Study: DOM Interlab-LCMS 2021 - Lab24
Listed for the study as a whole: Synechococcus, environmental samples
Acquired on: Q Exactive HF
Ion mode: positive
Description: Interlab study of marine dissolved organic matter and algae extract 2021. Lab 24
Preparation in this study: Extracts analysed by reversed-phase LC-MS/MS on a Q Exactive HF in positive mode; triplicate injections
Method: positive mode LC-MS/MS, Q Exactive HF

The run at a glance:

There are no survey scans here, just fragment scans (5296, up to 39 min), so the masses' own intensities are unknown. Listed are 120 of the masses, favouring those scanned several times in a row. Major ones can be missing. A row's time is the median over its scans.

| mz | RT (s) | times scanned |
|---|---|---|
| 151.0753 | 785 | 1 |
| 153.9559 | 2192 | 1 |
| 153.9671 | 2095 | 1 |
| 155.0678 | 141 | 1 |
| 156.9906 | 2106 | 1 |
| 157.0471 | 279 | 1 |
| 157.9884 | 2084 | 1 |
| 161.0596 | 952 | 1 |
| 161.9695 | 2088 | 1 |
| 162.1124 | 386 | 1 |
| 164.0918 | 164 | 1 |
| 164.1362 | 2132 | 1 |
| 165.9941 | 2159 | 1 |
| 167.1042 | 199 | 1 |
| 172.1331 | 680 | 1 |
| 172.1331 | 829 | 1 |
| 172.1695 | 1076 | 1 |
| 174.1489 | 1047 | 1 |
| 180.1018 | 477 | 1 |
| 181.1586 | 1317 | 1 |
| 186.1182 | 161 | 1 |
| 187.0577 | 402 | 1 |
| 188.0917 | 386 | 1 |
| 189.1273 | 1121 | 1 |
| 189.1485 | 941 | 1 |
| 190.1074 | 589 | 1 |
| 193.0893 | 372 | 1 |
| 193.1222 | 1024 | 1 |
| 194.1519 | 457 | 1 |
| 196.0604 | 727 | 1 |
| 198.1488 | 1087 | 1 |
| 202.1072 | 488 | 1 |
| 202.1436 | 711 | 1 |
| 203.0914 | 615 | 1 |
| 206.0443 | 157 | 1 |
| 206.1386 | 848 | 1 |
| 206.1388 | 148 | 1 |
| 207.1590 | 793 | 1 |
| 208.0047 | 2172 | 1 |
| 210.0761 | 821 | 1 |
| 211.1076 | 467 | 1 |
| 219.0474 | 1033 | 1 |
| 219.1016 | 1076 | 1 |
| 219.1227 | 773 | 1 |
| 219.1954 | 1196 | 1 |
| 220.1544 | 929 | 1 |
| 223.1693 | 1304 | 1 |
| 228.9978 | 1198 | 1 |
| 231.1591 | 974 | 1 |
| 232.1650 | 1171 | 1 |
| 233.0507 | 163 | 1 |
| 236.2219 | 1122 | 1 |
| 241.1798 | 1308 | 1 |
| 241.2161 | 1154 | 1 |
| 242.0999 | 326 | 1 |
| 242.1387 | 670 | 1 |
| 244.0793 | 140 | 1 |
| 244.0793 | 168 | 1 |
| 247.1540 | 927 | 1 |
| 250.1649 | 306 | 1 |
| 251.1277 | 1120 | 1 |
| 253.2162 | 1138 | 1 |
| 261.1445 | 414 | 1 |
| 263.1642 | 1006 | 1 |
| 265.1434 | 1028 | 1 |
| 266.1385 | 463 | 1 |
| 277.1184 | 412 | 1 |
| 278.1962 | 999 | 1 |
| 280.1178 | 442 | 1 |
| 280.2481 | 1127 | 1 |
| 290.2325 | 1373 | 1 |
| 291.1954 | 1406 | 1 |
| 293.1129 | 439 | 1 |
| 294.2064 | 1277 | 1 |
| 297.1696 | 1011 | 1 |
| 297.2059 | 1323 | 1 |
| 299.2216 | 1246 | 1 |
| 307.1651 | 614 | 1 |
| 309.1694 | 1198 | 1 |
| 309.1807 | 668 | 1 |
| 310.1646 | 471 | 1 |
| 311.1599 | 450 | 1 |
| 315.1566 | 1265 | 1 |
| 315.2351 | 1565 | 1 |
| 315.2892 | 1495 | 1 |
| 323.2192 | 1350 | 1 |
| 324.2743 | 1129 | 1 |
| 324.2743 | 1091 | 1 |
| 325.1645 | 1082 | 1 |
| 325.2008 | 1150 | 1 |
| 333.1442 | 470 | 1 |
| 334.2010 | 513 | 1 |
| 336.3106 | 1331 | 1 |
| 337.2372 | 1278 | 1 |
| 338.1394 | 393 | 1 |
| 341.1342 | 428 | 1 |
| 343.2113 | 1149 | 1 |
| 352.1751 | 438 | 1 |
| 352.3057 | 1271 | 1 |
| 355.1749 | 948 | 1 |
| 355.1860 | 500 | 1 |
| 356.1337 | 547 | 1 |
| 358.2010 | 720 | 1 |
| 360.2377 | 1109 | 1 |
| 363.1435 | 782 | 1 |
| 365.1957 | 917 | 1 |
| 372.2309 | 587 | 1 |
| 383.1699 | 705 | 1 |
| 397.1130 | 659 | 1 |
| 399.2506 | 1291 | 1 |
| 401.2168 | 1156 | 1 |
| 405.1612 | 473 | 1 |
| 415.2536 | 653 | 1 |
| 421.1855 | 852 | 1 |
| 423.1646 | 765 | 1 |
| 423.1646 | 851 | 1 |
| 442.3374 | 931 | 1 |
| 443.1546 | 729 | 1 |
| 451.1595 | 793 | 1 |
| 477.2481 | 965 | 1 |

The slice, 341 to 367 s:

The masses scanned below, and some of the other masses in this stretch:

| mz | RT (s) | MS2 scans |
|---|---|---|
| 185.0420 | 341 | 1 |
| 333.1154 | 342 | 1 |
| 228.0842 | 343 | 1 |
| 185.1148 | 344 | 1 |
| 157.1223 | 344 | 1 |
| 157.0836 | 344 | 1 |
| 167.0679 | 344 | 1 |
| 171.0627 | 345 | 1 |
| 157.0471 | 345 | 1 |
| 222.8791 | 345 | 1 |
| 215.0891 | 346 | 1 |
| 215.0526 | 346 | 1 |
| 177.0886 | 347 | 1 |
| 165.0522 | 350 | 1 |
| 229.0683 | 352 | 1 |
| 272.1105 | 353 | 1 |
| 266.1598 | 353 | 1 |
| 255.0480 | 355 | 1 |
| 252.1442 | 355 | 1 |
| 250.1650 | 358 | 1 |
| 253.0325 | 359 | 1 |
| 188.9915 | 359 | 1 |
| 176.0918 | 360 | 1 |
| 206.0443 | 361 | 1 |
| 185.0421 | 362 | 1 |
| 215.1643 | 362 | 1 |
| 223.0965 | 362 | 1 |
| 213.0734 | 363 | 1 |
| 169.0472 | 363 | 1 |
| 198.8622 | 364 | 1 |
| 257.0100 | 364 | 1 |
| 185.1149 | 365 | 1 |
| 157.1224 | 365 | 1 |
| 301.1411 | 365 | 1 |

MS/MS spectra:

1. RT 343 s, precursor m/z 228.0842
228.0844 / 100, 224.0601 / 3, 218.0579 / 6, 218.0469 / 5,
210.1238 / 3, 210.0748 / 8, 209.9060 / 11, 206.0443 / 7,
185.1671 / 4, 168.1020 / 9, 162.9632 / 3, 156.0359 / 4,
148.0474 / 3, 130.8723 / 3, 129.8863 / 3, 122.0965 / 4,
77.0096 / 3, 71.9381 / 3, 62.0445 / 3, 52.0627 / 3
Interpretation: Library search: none. No formula scored well. Neutral losses: H2O to 210.0748.

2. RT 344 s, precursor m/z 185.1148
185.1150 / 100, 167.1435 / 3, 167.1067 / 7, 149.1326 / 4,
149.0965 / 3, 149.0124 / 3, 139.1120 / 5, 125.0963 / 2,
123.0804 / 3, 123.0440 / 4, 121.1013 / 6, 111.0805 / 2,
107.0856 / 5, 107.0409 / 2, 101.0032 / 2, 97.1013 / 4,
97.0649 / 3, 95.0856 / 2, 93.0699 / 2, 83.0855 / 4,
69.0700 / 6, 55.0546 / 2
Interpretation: Best ion formula, uncertain: C8H18NaO3+. A better scan would help confirm this.

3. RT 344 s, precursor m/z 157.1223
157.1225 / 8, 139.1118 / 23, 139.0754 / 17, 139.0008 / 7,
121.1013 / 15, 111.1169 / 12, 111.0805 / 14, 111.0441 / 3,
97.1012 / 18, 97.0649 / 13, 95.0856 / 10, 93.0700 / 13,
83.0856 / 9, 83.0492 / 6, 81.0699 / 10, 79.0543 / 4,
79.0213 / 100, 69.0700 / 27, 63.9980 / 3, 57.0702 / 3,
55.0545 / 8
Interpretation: Ion C9H17O2+, likely [M+H]+ of C9H16O2; structure open.
Assigned peaks: 55.0545 C4H7+ (loss of C5H10O2); 69.0700 C5H9+ (loss of C4H8O2); 81.0699 C6H9+ (loss of C3H8O2); 83.0492 C5H7O+ (loss of C4H10O); 83.0856 C6H11+ (loss of C3H6O2); 93.0700 C7H9+; 95.0856 C7H11+ (loss of C2H6O2); 97.0649 C6H9O+ (loss of C3H8O); 97.1012 C7H13+ (loss of C2H4O2); 111.0805 C7H11O+ (loss of C2H6O); 111.1169 C8H15+ (loss of CH2O2); 121.1013 C9H13+ (loss of 2 H2O); 139.1118 C9H15O+ (loss of H2O); 157.1225 C9H17O2+ (precursor)
Chance of each structure for C9H16O2 [M+H]+: Delta-nonalactone, CCCCC1CCCC(=O)O1 10%; none of these 90%

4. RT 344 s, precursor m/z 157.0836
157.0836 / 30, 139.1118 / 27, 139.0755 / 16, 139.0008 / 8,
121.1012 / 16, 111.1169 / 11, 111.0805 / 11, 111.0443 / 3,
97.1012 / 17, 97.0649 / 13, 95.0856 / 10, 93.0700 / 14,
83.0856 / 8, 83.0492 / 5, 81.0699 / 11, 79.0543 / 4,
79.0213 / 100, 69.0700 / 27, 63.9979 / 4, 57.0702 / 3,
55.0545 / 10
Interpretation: Ion C6H14NaO3+, likely [M+Na]+ of C6H14O3; structure open. Much of the strong signal is not assigned to this ion.

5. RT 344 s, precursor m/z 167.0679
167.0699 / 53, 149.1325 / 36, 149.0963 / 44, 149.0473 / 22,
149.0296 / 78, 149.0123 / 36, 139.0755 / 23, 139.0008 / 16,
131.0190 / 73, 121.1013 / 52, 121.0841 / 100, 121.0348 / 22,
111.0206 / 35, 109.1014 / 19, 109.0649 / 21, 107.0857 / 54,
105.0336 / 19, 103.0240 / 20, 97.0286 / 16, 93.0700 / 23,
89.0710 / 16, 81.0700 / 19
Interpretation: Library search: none. No formula scored well. By mass alone: 97.0286 C5H5O2+, 89.0710 C3H9N2O+, 81.0700 C6H9+.

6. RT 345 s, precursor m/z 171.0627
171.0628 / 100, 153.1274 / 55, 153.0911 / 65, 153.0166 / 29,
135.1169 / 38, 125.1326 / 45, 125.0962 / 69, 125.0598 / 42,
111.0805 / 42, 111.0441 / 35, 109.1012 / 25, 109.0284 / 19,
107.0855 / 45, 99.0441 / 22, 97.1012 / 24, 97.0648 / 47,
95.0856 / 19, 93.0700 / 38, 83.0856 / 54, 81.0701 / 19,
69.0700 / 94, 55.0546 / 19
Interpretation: Ion C6H12NaO4+, likely [M+Na]+ of C6H12O4; structure open.

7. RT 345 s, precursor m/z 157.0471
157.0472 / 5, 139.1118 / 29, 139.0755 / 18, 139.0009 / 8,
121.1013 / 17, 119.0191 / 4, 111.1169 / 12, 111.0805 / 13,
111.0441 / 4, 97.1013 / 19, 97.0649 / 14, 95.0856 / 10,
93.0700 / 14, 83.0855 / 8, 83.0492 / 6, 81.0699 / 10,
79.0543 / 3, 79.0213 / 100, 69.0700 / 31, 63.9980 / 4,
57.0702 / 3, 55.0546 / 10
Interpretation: Best ion formula, uncertain: C5H10NaO4+. Much of the strong signal is not assigned to this ion.

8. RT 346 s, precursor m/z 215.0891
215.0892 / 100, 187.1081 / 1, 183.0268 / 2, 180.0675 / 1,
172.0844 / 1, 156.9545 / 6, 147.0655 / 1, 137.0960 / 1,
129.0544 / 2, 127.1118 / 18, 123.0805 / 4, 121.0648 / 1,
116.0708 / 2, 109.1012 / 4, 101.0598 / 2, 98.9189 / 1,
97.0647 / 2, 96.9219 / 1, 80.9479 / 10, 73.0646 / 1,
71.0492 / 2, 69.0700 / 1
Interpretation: Best ion formula, uncertain: C8H16NaO5+. The call may need more than this one scan.
Assigned peaks: 69.0700 C5H9+ (loss of C3H7NaO5); 71.0492 C4H7O+ (loss of C4H9NaO4); 73.0646 C4H9O+ (loss of C4H7NaO4); 97.0647 C6H9O+; 101.0598 C5H9O2+ (loss of C3H7NaO3); 121.0648 C8H9O+; 123.0805 C8H11O+; 129.0544 C6H9O3+; 147.0655 C6H11O4+ (loss of C2H5NaO); 215.0892 C8H16NaO5+ (precursor)

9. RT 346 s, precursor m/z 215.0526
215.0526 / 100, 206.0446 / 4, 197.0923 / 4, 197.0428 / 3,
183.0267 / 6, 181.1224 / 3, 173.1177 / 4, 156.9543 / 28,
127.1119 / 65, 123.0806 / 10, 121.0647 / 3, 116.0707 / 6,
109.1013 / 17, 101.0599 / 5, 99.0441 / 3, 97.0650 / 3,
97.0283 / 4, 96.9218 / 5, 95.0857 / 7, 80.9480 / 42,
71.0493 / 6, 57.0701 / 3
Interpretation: Best ion formula, uncertain: C7H12NaO6+.

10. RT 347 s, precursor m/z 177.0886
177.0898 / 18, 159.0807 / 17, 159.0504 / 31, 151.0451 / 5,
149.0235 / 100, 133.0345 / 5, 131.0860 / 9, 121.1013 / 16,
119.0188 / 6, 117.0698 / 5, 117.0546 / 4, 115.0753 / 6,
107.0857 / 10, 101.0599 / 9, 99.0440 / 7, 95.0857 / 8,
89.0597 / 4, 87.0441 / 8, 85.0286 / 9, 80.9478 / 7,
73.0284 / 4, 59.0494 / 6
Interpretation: Composition C9H14NaO2+; not identified further. This ion alone may not settle the call.

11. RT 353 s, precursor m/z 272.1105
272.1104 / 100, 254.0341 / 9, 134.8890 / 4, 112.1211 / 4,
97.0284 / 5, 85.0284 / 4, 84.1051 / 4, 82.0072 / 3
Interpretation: Composition C10H19NNaO6+; not identified further. This ion alone may not settle the call.

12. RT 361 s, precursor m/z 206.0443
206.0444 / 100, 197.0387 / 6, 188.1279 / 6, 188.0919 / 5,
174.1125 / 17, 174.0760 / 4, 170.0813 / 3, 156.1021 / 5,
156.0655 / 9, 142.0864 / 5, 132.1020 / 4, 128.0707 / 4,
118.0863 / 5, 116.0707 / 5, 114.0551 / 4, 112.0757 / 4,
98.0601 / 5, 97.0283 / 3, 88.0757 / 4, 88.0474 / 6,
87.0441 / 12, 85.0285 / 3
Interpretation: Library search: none. No formula scored well. By mass alone: 156.0655 C7H10NO3+, 128.0707 C6H10NO2+, 114.0551 C5H8NO2+, 98.0601 C5H8NO+, 97.0283 C5H5O2+, 87.0441 C4H7O2+, 85.0285 C4H5O2+.

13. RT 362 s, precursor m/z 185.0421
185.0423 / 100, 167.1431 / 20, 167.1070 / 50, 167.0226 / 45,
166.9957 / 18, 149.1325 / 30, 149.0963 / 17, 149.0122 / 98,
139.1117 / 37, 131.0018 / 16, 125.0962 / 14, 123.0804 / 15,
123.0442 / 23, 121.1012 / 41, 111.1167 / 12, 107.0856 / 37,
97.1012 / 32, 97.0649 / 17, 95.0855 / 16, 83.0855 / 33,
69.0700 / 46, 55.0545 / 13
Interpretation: Composition C6H10NaO5+; not identified further.

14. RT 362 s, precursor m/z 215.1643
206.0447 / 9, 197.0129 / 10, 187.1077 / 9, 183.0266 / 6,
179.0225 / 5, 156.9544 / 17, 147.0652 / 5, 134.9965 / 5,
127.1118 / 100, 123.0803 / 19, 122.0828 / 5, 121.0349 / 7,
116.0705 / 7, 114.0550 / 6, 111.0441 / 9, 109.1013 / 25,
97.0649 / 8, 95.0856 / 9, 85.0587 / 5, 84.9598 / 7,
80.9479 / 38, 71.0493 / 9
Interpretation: Best ion formula, uncertain: C12H23O3+.
Assigned peaks: 71.0493 C4H7O+ (loss of C8H16O2); 95.0856 C7H11+ (loss of C5H12O3); 97.0649 C6H9O+ (loss of C6H14O2); 109.1013 C8H13+ (loss of C4H10O3); 111.0441 C6H7O2+; 127.1118 C8H15O+ (loss of C4H8O2)

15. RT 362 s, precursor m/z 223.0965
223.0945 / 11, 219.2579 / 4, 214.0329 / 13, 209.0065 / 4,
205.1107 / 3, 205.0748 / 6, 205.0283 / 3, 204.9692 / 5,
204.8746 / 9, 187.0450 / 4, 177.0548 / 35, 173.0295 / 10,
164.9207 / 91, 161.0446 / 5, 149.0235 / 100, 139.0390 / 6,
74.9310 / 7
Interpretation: [M+H]+ of C12H14O4, probably Diethyl phthalate, CCOC(=O)c1ccccc1C(=O)OCC.
Assigned peaks: 139.0390 C7H7O3+ (loss of C5H8O); 149.0235 C8H5O3+ (loss of C4H10O); 177.0548 C10H9O3+ (loss of C2H6O); 223.0945 C12H15O4+ (precursor)
Chance of each structure for C12H14O4 [M+H]+: Diethyl phthalate, CCOC(=O)c1ccccc1C(=O)OCC 77%; none of these 23%

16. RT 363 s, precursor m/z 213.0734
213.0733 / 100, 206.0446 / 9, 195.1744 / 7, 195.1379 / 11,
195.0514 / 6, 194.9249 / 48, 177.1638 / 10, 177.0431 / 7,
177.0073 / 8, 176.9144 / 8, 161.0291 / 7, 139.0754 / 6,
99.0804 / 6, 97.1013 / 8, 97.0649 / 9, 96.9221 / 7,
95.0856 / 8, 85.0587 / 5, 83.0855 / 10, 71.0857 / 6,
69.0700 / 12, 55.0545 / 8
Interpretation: Best ion formula, uncertain: C8H14NaO5+. A better scan would help confirm this.

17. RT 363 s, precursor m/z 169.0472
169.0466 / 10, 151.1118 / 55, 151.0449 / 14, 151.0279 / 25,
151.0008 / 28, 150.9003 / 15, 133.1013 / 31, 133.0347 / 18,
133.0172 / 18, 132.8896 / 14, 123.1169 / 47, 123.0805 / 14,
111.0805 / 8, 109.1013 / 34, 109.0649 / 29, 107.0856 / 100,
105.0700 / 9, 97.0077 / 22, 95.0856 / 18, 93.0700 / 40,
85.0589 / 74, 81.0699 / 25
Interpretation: Best ion formula, uncertain: C6H10NaO4+. Much of the strong signal is not assigned to this ion.

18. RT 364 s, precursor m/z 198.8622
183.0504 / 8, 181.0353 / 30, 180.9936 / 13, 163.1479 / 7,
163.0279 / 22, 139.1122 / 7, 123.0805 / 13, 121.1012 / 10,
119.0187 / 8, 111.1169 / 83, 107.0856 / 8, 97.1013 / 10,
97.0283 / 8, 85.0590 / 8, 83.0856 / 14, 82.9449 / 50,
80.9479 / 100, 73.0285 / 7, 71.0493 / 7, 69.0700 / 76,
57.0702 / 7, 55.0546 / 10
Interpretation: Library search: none. No formula scored well.

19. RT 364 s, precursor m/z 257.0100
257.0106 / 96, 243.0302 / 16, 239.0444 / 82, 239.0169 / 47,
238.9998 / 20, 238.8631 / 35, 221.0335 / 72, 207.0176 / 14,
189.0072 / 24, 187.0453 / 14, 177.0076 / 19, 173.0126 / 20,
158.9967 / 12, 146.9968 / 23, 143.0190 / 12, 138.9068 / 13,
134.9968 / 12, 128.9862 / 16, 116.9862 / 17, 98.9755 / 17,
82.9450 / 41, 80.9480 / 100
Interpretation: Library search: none. No formula scored well. Neutral losses: H2O to 238.9998, HCl to 221.0335.

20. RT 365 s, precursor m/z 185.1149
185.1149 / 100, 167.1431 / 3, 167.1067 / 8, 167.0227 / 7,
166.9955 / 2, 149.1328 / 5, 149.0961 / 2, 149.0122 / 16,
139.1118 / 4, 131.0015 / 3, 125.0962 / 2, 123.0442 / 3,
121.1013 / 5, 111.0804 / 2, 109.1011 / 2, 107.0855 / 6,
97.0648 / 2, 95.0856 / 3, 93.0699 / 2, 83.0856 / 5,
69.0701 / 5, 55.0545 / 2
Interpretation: Best ion formula, uncertain: C8H18NaO3+. A better scan would help confirm this.

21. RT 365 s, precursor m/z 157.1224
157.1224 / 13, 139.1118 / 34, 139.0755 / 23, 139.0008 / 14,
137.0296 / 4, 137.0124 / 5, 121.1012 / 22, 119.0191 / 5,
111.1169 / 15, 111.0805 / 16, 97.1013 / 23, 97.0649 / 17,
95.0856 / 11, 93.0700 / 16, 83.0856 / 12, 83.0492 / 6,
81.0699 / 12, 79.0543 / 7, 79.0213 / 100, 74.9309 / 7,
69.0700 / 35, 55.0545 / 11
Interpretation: Ion C9H17O2+, likely [M+H]+ of C9H16O2; structure open.
Assigned peaks: 55.0545 C4H7+ (loss of C5H10O2); 69.0700 C5H9+ (loss of C4H8O2); 79.0543 C6H7+; 81.0699 C6H9+ (loss of C3H8O2); 83.0492 C5H7O+ (loss of C4H10O); 83.0856 C6H11+ (loss of C3H6O2); 93.0700 C7H9+; 95.0856 C7H11+ (loss of C2H6O2); 97.0649 C6H9O+ (loss of C3H8O); 97.1013 C7H13+ (loss of C2H4O2); 111.0805 C7H11O+ (loss of C2H6O); 111.1169 C8H15+ (loss of CH2O2); 121.1012 C9H13+ (loss of 2 H2O); 139.1118 C9H15O+ (loss of H2O); 157.1224 C9H17O2+ (precursor)
Chance of each structure for C9H16O2 [M+H]+: Delta-nonalactone, CCCCC1CCCC(=O)O1 10%; none of these 90%

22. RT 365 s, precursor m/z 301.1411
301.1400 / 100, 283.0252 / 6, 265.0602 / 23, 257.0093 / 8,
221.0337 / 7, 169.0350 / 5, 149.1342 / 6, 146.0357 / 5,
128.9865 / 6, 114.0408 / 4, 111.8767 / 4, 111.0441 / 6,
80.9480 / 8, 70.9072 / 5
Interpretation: Composition C16H22NaO4+; not identified further. This ion alone may not settle the call.

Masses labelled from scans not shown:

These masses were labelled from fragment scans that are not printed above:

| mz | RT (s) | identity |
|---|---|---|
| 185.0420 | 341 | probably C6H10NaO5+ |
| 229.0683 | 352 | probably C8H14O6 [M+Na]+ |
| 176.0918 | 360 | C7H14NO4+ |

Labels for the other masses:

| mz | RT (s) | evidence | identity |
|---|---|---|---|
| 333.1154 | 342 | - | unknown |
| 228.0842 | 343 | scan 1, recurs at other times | unknown (perhaps background, or a peak's tail) |
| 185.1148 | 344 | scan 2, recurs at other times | tentatively C8H18NaO3+ (perhaps background, or a peak's tail) |
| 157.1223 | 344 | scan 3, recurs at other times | probably C9H16O2 [M+H]+ (perhaps background, or a peak's tail) |
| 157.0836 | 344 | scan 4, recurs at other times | probably C6H14O3 [M+Na]+ (the spectrum may be mixed) (perhaps background, or a peak's tail) |
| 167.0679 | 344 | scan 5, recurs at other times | unknown (perhaps background, or a peak's tail) |
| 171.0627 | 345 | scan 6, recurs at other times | probably C6H12O4 [M+Na]+ (perhaps background, or a peak's tail) |
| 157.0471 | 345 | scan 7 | tentatively C5H10NaO4+ (the spectrum may be mixed) |
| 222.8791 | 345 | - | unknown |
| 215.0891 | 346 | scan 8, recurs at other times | tentatively C8H16NaO5+ (perhaps background, or a peak's tail) |
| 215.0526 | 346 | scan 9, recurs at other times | tentatively C7H12NaO6+ (perhaps background, or a peak's tail) |
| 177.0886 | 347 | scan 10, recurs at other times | probably C9H14NaO2+ (perhaps background, or a peak's tail) |
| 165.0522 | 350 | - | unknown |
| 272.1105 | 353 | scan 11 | probably C10H19NNaO6+ |
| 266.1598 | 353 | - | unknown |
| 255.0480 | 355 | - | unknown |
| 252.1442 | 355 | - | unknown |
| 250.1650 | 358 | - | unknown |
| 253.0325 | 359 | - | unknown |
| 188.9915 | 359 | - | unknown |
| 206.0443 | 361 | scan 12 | unknown |
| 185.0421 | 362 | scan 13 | probably C6H10NaO5+ |
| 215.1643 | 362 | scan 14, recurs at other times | tentatively C12H23O3+ (perhaps background, or a peak's tail) |
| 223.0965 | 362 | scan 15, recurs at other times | likely Diethyl phthalate, C12H14O4 [M+H]+, usually a lab contaminant (perhaps background, or a peak's tail) |
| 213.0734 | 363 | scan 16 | tentatively C8H14NaO5+ |
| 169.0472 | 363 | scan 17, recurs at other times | tentatively C6H10NaO4+ (the spectrum may be mixed) (perhaps background, or a peak's tail) |
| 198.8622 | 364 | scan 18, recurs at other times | unknown (perhaps background, or a peak's tail) |
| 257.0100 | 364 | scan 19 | unknown |
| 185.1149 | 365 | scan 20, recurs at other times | tentatively C8H18NaO3+ (perhaps background, or a peak's tail) |
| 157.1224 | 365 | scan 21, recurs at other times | probably C9H16O2 [M+H]+ (perhaps background, or a peak's tail) |
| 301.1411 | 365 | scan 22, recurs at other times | probably C16H22NaO4+ (perhaps background, or a peak's tail) |